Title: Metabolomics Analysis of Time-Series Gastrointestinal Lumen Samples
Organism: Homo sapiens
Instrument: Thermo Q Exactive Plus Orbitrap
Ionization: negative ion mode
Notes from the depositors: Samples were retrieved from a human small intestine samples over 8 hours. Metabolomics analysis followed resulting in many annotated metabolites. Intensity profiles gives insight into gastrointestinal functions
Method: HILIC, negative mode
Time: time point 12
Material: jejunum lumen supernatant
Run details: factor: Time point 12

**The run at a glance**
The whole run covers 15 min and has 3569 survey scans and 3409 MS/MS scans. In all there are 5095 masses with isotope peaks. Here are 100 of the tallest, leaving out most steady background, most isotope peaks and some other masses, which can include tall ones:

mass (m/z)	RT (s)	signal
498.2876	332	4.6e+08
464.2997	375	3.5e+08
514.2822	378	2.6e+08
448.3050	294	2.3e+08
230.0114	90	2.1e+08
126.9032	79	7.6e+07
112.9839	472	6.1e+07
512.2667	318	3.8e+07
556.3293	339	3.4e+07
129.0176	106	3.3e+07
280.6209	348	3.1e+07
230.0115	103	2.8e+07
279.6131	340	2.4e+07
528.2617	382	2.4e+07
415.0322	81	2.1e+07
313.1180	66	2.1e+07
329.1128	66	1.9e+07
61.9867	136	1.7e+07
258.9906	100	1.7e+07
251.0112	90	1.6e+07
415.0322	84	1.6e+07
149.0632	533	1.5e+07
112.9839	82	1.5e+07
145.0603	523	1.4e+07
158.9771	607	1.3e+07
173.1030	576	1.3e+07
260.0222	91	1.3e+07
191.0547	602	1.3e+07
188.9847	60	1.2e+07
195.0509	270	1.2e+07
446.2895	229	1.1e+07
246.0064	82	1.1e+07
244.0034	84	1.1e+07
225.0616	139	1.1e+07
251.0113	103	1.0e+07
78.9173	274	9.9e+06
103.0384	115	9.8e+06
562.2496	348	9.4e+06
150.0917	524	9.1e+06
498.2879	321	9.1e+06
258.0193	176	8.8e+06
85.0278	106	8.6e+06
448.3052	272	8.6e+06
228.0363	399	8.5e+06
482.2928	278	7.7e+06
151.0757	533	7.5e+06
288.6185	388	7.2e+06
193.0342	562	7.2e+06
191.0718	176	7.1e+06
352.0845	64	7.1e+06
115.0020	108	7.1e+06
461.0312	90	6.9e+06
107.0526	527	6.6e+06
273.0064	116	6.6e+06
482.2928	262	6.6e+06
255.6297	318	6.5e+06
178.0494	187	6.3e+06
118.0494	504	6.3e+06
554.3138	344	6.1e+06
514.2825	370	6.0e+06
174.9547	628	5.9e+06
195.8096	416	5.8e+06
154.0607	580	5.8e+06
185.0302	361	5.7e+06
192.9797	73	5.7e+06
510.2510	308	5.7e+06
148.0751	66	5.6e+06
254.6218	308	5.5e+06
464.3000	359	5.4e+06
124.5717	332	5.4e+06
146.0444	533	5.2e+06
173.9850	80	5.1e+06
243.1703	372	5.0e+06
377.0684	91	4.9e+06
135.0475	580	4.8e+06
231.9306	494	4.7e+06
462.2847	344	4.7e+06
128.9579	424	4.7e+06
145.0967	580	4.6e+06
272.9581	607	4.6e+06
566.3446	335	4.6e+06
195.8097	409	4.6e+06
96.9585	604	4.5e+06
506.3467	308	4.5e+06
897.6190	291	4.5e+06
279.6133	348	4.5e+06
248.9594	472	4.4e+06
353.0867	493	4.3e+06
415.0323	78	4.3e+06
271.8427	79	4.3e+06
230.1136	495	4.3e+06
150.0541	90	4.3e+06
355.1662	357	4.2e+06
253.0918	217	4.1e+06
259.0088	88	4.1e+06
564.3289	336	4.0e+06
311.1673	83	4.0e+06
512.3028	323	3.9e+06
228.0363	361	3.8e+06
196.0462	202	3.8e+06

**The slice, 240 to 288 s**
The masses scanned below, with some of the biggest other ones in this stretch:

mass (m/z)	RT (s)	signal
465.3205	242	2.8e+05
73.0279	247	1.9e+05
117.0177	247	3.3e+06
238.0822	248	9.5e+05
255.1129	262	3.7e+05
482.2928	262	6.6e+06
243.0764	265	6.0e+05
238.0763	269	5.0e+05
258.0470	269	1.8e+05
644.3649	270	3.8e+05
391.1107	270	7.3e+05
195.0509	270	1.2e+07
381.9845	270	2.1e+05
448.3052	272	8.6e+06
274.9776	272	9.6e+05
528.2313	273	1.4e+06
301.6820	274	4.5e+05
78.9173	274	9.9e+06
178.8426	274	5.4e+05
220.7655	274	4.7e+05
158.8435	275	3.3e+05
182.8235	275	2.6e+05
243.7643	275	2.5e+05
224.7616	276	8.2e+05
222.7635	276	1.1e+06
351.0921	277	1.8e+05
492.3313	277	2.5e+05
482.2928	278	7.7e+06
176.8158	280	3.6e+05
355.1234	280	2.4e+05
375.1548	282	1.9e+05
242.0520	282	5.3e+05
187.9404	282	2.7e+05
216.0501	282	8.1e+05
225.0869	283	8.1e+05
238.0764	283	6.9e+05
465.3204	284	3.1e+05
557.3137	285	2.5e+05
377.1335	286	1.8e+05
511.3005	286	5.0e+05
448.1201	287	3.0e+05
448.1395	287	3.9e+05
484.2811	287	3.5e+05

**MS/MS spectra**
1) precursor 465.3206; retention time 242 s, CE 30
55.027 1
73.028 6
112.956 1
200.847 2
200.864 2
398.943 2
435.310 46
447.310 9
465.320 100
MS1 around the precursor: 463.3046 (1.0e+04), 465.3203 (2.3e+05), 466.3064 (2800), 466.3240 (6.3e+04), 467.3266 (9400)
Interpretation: Candidate ion formulas, none certain: C28H41N4O2-, score 0.19. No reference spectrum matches.

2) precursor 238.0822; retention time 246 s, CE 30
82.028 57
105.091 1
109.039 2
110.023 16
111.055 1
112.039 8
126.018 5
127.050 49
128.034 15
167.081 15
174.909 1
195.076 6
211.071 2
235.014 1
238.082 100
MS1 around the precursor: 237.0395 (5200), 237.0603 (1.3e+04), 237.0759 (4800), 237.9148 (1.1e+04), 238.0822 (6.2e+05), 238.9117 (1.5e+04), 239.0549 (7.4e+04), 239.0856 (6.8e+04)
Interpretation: Ion formula C10H12N3O4-; adduct and structure open.
Peaks: m/z 82.028 C4H4NO- loss of C6H8N2O3; m/z 110.023 C5H4NO2- loss of C5H8N2O2; m/z 112.039 C5H6NO2- loss of C5H6N2O2; m/z 126.018 C5H4NO3- loss of C5H8N2O; m/z 127.050 C5H7N2O2- loss of C5H5NO2; m/z 128.034 C5H6NO3- loss of C5H6N2O; m/z 167.081 C8H11N2O2- loss of C2HNO2; m/z 195.076 C9H11N2O3- loss of HNCO; m/z 238.082 C10H12N3O4- (precursor)

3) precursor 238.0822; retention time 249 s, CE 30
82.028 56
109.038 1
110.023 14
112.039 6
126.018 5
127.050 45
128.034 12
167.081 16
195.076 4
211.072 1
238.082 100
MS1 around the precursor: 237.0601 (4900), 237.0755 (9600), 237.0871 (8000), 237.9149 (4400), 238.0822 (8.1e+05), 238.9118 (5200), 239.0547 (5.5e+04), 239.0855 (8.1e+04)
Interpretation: Ion formula C10H12N3O4-; adduct and structure open. Class: Carboxylic acids and derivatives.
Peaks: m/z 82.028 C4H4NO- loss of C6H8N2O3; m/z 110.023 C5H4NO2- loss of C5H8N2O2; m/z 112.039 C5H6NO2- loss of C5H6N2O2; m/z 126.018 C5H4NO3- loss of C5H8N2O; m/z 127.050 C5H7N2O2- loss of C5H5NO2; m/z 128.034 C5H6NO3- loss of C5H6N2O; m/z 167.081 C8H11N2O2- loss of C2HNO2; m/z 195.076 C9H11N2O3- loss of HNCO; m/z 238.082 C10H12N3O4- (precursor)

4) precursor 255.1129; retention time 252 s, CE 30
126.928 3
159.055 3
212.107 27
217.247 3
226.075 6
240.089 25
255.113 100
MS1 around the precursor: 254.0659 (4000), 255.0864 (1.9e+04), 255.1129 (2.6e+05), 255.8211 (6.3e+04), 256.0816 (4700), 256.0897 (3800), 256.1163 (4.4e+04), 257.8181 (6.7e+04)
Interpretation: Likely formula C15H16N2O2 ([M-H]-, ion C15H15N2O2-).
Peaks: m/z 159.055 C9H7N2O- loss of C6H8O; m/z 212.107 C14H14NO- loss of HNCO; m/z 240.089 C14H12N2O2-•; m/z 255.113 C15H15N2O2- (precursor)

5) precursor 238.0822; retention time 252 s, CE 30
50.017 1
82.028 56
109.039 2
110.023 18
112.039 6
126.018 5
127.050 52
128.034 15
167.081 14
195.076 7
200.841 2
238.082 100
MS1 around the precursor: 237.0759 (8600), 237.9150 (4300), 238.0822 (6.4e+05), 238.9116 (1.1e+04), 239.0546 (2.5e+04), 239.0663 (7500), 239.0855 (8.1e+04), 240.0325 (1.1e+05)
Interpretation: Ion formula C10H12N3O4-; adduct and structure open. Class: Carboxylic acids and derivatives.
Peaks: m/z 82.028 C4H4NO- loss of C6H8N2O3; m/z 110.023 C5H4NO2- loss of C5H8N2O2; m/z 112.039 C5H6NO2- loss of C5H6N2O2; m/z 126.018 C5H4NO3- loss of C5H8N2O; m/z 127.050 C5H7N2O2- loss of C5H5NO2; m/z 128.034 C5H6NO3- loss of C5H6N2O; m/z 167.081 C8H11N2O2- loss of C2HNO2; m/z 195.076 C9H11N2O3- loss of HNCO; m/z 238.082 C10H12N3O4- (precursor)

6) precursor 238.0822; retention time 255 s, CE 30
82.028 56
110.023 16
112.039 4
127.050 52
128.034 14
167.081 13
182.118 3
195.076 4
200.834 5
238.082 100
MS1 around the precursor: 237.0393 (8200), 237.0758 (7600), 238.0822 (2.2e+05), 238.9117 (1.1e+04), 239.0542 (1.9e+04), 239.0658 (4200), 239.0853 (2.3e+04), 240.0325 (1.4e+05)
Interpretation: Ion formula C10H12N3O4-; adduct and structure open. Class: Carboxylic acids and derivatives.
Peaks: m/z 82.028 C4H4NO- loss of C6H8N2O3; m/z 110.023 C5H4NO2- loss of C5H8N2O2; m/z 112.039 C5H6NO2- loss of C5H6N2O2; m/z 127.050 C5H7N2O2- loss of C5H5NO2; m/z 128.034 C5H6NO3- loss of C5H6N2O; m/z 167.081 C8H11N2O2- loss of C2HNO2; m/z 195.076 C9H11N2O3- loss of HNCO; m/z 238.082 C10H12N3O4- (precursor)

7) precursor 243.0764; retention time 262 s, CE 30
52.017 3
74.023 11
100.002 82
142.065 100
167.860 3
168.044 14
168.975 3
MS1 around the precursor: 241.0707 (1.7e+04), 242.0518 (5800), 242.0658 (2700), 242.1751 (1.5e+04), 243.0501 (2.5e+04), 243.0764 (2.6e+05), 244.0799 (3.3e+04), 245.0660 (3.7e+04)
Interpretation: Ion formula C13H11N2O3-; adduct and structure open.
Peaks: m/z 74.023 C2H4NO2- loss of C11H7NO; m/z 100.002 C3H2NO3- loss of C10H9N; m/z 142.065 C10H8N- loss of C3H3NO3; m/z 168.044 C11H6NO- loss of C2H5NO2

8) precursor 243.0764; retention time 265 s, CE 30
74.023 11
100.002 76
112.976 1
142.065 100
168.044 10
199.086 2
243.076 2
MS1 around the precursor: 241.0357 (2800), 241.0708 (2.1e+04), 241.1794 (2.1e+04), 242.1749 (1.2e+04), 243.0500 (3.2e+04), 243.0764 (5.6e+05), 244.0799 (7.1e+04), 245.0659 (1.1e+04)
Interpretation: Ion formula C13H11N2O3-; adduct and structure open.
Peaks: m/z 74.023 C2H4NO2- loss of C11H7NO; m/z 100.002 C3H2NO3- loss of C10H9N; m/z 142.065 C10H8N- loss of C3H3NO3; m/z 168.044 C11H6NO- loss of C2H5NO2; m/z 243.076 C13H11N2O3- (precursor)

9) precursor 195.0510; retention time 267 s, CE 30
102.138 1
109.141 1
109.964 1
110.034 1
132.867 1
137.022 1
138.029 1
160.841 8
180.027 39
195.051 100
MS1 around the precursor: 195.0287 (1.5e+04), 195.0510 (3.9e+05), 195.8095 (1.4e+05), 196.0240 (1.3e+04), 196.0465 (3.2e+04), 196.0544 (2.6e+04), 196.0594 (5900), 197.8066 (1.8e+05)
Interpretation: Ion formula C7H7N4O3-; adduct and structure open. Class: Imidazopyrimidines.
Peaks: m/z 180.027 C6H4N4O3-•; m/z 195.051 C7H7N4O3- (precursor)

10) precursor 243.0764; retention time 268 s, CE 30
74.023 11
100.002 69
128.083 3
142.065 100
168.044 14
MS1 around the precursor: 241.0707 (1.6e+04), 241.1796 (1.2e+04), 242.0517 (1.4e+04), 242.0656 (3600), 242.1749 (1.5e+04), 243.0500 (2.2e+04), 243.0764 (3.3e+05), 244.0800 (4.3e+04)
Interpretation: Ion formula C13H11N2O3-; adduct and structure open.
Peaks: m/z 74.023 C2H4NO2- loss of C11H7NO; m/z 100.002 C3H2NO3- loss of C10H9N; m/z 142.065 C10H8N- loss of C3H3NO3; m/z 168.044 C11H6NO- loss of C2H5NO2

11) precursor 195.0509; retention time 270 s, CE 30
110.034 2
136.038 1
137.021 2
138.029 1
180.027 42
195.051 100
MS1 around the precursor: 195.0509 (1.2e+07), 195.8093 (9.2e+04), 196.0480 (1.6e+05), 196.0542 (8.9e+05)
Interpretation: [M-H]-, C7H8N4O3, Cn1c(=O)[nH]c2[nH]c(=O)n(C)c2c1=O, 1,7-dimethyluric acid [level 2].
Peaks: m/z 110.034 C4H4N3O- loss of C3H3NO2; m/z 138.029 C5H4N3O2- loss of C2H3NO; m/z 180.027 C6H4N4O3-•; m/z 195.051 C7H7N4O3- (precursor)

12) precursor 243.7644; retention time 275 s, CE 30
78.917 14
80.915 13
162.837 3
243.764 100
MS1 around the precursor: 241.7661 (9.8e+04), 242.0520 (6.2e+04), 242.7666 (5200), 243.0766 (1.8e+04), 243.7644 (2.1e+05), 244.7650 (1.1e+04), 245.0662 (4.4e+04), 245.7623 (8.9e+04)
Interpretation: Reads as inorganic or metal-containing ion. A better scan would help confirm this.

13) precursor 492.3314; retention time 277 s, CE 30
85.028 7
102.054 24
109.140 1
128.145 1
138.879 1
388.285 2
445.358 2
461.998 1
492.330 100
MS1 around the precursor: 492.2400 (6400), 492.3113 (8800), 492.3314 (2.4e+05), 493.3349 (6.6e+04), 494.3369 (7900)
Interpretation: Ion formula probably C28H46NO6-.
Peaks: m/z 85.028 C4H5O2-; m/z 102.054 C4H8NO2-; m/z 492.330 C28H46NO6- (precursor)
Ranked candidates for C28H47NO6 [M-H]-: CC(CCC(=O)NCCCC(=O)O)C1CCC2C3C(O)CC4CC(O)CCC4(C)C3CC(O)C12C (in silico), p=0.08; CCC(NC(=O)CCC(C)C1CCC2C3C(O)CC4CC(O)CCC4(C)C3CC(O)C12C)C(=O)O (in silico), p=0.06; CC(CCC(=O)NCCCC(=O)O)C1CCC2C3C(O)C(O)C4CC(O)CCC4(C)C3CCC12C (in silico), p=0.03; not listed, p=0.83

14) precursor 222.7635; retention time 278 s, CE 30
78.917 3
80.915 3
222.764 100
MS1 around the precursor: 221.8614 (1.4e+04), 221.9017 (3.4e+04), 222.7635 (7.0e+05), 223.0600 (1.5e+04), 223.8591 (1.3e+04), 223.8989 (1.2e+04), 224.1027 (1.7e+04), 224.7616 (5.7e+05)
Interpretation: Reads as inorganic or metal-containing ion.

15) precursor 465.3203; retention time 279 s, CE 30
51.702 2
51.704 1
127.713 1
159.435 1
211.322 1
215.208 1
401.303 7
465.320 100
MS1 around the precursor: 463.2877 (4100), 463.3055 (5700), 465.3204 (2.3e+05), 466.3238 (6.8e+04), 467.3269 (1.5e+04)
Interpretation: Ion formula C27H45O6-; adduct and structure open. A better scan would help confirm this.

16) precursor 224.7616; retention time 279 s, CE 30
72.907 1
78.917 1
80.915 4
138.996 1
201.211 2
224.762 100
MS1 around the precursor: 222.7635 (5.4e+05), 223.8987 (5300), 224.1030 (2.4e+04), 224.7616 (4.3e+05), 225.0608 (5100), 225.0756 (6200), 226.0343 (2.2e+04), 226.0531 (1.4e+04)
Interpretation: Reads as inorganic or metal-containing ion.

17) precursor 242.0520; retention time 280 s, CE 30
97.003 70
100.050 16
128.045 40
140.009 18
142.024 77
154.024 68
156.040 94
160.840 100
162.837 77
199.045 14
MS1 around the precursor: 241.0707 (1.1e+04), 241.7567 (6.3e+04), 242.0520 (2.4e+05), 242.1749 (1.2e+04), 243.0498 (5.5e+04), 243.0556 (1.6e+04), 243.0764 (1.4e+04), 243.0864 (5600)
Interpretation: Ion formula probably C7H8N5O5-.
Peaks: m/z 97.003 C3HN2O2- loss of C4H7N3O3; m/z 100.050 C3H6N3O- loss of C4H2N2O4; m/z 128.045 C4H6N3O2- loss of C3H2N2O3; m/z 140.009 C4H2N3O3- loss of C3H6N2O2; m/z 142.024 C4H4N3O3- loss of C3H4N2O2; m/z 154.024 C5H4N3O3- loss of C2H4N2O2; m/z 156.040 C5H6N3O3- loss of C2H2N2O2; m/z 199.045 C6H7N4O4- loss of HNCO

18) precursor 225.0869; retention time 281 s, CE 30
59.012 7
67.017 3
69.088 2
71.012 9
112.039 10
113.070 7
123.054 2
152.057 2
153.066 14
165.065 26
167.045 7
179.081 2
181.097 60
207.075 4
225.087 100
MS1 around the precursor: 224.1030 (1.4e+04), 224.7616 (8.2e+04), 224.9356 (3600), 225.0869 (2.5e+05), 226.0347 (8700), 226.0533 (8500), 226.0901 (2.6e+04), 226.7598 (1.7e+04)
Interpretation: Ion formula C10H13N2O4-; adduct and structure open. Class: Carboxylic acids and derivatives.
Peaks: m/z 112.039 C5H6NO2- loss of C5H7NO2; m/z 113.070 C5H9N2O- loss of C5H4O3; m/z 153.066 C7H9N2O2- loss of C3H4O2; m/z 165.065 C8H9N2O2- loss of C2H4O2; m/z 167.045 C7H7N2O3- loss of C3H6O; m/z 179.081 C9H11N2O2- loss of CH2O2; m/z 181.097 C9H13N2O2- loss of CO2; m/z 207.075 C10H11N2O3- loss of H2O; m/z 225.087 C10H13N2O4- (precursor)

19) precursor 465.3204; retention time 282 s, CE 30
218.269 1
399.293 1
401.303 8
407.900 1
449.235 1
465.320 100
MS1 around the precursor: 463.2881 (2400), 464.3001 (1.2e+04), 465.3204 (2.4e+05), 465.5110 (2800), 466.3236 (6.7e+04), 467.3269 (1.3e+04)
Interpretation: Ion formula C27H45O6-; adduct and structure open.
Peaks: m/z 401.303 C26H41O3- loss of CH2O2 + H2O; m/z 465.320 C27H45O6- (precursor)
Ranked candidates for C27H46O6 [M-H]-: CC(CCCC(C)(O)C(=O)O)C1CCC2C3C(O)CC4CC(O)CCC4(C)C3CC(O)C12C, p=0.12; CCC1C(O)C2C3CCC(C(C)CC(O)C(=O)O)C3(C)C(O)CC2C2(C)CCC(O)CC12C, p=0.04; not listed, p=0.84

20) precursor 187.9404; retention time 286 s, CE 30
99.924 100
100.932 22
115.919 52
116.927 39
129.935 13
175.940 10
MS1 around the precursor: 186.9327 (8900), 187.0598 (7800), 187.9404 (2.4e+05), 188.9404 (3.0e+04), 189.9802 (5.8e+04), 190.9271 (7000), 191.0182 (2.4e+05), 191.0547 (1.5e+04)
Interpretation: Reads as inorganic or metal-containing ion.

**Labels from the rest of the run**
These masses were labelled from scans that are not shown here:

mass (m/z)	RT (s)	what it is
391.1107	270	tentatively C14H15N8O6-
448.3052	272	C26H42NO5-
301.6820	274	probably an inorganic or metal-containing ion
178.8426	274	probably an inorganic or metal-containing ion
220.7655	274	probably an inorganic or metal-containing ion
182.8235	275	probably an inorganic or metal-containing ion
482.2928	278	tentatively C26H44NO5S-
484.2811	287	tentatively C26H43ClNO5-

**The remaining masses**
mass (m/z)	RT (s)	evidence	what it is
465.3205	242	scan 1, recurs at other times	no label (perhaps background, or a peak's tail)
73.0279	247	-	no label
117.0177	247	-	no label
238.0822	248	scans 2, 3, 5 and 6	C10H12N3O4-
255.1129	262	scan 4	probably C15H16N2O2 [M-H]-
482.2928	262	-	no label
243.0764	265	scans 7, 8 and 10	C13H11N2O3-
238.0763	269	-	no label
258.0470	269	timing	probably [M+NO3]- of the molecule that gives 195.0509 (putatively 1,7-dimethyluric acid)
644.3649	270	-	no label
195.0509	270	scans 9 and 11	putatively 1,7-dimethyluric acid, C7H8N4O3 [M-H]-
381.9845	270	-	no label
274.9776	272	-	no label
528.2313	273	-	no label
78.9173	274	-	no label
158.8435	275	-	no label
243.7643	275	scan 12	probably an inorganic or metal-containing ion
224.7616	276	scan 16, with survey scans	probably an isotope peak of 222.7635
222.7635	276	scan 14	probably an inorganic or metal-containing ion
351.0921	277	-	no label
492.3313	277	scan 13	tentatively C28H46NO6-
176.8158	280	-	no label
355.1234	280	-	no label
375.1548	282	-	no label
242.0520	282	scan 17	tentatively C7H8N5O5-
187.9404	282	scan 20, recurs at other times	probably an inorganic or metal-containing ion (perhaps background, or a peak's tail)
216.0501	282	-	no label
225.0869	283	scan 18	C10H13N2O4-
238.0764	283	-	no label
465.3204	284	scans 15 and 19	probably C27H45O6-
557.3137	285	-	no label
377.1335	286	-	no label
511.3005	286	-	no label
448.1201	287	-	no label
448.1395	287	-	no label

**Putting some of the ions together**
- At 270 s, 2 masses probably come from one molecule, putatively 1,7-dimethyluric acid (C7H8N4O3): 195.0509 [M-H]- and 258.0470 [M+NO3]-.